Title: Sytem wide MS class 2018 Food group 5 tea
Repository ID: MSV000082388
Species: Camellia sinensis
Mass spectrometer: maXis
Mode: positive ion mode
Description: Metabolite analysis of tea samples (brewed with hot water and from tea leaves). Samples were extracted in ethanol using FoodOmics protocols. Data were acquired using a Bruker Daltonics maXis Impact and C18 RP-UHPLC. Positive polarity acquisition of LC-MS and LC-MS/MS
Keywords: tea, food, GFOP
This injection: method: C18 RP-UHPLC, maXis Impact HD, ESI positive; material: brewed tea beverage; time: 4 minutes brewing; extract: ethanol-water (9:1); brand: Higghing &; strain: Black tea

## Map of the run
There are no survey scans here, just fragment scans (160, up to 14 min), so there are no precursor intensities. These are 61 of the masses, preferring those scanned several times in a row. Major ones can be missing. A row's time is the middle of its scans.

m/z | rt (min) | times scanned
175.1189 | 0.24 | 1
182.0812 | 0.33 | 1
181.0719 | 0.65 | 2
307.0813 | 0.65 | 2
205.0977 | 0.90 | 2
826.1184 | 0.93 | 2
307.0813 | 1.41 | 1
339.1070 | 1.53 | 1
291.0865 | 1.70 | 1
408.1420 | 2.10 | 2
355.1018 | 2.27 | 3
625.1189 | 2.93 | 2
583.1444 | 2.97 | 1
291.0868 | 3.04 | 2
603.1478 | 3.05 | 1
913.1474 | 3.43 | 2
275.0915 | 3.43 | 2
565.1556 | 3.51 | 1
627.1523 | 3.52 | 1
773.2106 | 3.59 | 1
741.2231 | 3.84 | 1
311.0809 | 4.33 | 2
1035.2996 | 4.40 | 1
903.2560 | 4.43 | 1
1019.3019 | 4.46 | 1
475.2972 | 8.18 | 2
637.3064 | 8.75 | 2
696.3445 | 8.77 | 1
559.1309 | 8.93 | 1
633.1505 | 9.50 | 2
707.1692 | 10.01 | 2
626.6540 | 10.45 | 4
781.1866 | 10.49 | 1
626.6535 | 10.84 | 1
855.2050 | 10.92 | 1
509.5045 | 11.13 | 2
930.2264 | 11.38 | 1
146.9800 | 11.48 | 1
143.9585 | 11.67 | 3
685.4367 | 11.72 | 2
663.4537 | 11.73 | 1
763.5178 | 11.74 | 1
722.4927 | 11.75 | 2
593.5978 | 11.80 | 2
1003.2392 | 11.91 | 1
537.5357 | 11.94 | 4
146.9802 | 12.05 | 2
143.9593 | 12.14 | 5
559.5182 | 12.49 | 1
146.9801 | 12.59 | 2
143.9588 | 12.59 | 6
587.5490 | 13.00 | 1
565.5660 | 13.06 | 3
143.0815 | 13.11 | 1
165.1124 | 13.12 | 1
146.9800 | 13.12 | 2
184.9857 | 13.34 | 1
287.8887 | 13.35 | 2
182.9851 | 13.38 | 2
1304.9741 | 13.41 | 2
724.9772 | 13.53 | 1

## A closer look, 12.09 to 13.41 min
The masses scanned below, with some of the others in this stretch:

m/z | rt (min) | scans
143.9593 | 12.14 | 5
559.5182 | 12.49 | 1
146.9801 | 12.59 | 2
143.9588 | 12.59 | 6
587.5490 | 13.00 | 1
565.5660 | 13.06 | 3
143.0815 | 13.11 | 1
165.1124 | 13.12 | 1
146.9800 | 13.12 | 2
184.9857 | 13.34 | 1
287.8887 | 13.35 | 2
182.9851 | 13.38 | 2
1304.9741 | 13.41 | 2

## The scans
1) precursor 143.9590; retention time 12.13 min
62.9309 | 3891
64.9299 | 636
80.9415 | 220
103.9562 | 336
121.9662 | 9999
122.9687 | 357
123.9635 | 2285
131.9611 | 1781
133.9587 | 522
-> Reads as inorganic or metal-containing ion.

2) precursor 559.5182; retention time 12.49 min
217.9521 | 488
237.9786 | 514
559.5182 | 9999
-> Reads as inorganic or metal-containing ion. A better scan would help confirm this.

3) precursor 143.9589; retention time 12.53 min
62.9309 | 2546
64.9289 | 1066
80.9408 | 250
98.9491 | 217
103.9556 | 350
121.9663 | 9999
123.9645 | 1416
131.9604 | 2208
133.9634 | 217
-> Reads as inorganic or metal-containing ion.

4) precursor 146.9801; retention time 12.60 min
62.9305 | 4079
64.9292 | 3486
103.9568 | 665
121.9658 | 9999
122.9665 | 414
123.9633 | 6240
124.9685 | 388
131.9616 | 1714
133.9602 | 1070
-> Reads as inorganic or metal-containing ion.

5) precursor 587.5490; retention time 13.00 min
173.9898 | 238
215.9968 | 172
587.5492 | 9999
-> Ion formula C36H72N2NaO2+; adduct and structure open. This ion alone may not settle the call.

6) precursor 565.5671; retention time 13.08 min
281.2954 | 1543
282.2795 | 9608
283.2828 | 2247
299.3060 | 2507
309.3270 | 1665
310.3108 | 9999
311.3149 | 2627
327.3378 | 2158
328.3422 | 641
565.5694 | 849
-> Likely N-[2-(hexadecanoylamino)ethyl]octadecanamide, CCCCCCCCCCCCCCCCCC(=O)NCCNC(=O)CCCCCCCCCCCCCCC or a close isomer (C36H72N2O2, [M+H]+). Likely class: Fatty Acyls.
Fragment ions: 281.2954 C18H37N2+ | 282.2795 C18H36NO+ | 299.3060 C18H39N2O+ | 309.3270 C20H41N2+ | 310.3108 C20H40NO+ | 327.3378 C20H43N2O+ | 565.5694 C36H73N2O2+ precursor

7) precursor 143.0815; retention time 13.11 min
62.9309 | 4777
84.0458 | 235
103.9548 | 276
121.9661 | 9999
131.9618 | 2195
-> Ion formula probably C6H11N2O2+. Much of the strong signal is not assigned to this ion.

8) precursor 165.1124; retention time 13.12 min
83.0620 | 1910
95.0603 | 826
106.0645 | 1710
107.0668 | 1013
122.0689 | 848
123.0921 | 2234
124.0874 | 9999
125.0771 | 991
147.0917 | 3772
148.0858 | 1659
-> Precursor loses NH3 to 148.0858. Low-mass fragments fit 124.0874 C6H10N3+, 123.0921 C7H11N2+, 95.0603 C5H7N2+. No confident formula. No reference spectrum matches.

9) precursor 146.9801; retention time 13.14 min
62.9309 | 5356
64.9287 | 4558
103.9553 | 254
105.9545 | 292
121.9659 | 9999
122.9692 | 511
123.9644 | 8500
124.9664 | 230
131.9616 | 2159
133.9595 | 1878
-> Reads as inorganic or metal-containing ion.

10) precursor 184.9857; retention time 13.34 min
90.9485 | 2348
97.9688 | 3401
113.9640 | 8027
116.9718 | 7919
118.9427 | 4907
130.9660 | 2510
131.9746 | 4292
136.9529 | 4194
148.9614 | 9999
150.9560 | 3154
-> Reads as inorganic or metal-containing ion.

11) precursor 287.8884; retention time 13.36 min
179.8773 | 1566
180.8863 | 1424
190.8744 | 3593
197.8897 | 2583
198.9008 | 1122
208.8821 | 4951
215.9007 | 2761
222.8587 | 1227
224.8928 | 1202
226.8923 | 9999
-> Reads as inorganic or metal-containing ion.

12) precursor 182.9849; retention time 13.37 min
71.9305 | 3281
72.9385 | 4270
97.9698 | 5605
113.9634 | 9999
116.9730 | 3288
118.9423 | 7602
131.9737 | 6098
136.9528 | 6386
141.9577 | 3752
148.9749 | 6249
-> Reads as inorganic or metal-containing ion.

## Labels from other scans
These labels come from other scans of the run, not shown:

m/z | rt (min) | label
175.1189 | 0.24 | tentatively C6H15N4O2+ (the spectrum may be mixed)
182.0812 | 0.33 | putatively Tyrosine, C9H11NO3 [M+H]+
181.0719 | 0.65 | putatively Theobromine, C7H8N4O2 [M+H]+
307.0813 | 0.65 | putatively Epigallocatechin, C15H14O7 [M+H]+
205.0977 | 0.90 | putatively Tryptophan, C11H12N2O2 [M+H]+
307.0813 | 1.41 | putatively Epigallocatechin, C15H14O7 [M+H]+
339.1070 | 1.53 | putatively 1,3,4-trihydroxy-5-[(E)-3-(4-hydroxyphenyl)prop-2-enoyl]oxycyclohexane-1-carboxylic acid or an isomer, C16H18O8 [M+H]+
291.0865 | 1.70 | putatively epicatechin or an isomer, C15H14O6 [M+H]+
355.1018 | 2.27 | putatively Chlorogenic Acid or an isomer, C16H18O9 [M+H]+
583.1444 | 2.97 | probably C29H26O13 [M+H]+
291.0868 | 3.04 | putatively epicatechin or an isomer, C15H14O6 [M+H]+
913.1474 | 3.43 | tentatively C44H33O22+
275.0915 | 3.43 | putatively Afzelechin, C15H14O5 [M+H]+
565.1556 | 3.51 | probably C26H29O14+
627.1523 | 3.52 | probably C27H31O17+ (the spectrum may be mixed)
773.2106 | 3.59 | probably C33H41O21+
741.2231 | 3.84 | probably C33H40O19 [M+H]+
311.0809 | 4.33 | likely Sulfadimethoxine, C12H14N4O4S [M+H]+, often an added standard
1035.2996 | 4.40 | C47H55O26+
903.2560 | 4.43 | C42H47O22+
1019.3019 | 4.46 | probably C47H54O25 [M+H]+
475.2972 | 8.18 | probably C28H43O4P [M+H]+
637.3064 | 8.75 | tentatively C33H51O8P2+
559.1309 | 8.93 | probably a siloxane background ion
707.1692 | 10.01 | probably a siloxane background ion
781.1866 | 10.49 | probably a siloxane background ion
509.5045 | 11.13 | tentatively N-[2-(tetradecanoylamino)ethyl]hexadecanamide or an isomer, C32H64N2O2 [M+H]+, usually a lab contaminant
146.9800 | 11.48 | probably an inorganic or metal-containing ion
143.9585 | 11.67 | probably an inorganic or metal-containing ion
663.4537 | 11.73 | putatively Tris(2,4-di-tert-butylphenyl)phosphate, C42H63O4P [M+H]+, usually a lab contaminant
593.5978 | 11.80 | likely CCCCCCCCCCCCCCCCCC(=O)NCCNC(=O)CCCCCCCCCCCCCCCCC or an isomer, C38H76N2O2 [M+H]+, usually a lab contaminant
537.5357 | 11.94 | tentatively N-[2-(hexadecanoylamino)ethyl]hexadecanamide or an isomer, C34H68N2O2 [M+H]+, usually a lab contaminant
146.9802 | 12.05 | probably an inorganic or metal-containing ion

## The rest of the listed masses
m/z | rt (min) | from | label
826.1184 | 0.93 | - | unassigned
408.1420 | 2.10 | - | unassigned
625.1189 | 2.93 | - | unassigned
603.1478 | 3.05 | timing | probably [2M+Na]+ of the molecule that gives 291.0868 (putatively epicatechin or an isomer)
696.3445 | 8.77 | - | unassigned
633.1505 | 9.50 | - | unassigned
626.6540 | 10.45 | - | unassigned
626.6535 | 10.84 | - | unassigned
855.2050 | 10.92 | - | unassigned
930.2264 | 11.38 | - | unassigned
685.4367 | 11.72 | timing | probably [M+Na]+ of the molecule that gives 663.4537 (putatively Tris(2,4-di-tert-butylphenyl)phosphate), usually a lab contaminant
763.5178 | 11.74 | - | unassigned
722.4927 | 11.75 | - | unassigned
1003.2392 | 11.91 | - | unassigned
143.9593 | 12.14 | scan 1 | probably an inorganic or metal-containing ion
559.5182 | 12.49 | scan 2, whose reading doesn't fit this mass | unassigned
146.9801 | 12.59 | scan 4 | probably an inorganic or metal-containing ion
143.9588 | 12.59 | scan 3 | probably an inorganic or metal-containing ion
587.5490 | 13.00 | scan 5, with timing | probably [M+Na]+ of the molecule that gives 565.5660 (likely N-[2-(hexadecanoylamino)ethyl]octadecanamide or an isomer), usually a lab contaminant
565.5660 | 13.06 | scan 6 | likely N-[2-(hexadecanoylamino)ethyl]octadecanamide or an isomer, C36H72N2O2 [M+H]+, usually a lab contaminant
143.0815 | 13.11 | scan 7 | tentatively C6H11N2O2+ (the spectrum may be mixed)
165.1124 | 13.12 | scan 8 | unassigned
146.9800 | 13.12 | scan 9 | probably an inorganic or metal-containing ion
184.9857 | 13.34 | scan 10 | probably an inorganic or metal-containing ion
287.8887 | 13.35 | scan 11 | probably an inorganic or metal-containing ion
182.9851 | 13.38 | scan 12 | probably an inorganic or metal-containing ion
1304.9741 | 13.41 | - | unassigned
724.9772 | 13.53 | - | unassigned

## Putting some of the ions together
- At 3.04 min, 2 masses probably come from one molecule, putatively epicatechin or an isomer (C15H14O6): 291.0868 [M+H]+ and 603.1478 [2M+Na]+.
- At 11.73 min, 2 masses probably come from one molecule, putatively Tris(2,4-di-tert-butylphenyl)phosphate (C42H63O4P), usually a lab contaminant: 663.4537 [M+H]+ and 685.4367 [M+Na]+.
- At 13.06 min, 2 masses probably come from one molecule, likely N-[2-(hexadecanoylamino)ethyl]octadecanamide or an isomer (C36H72N2O2), usually a lab contaminant: 565.5660 [M+H]+ and 587.5490 [M+Na]+.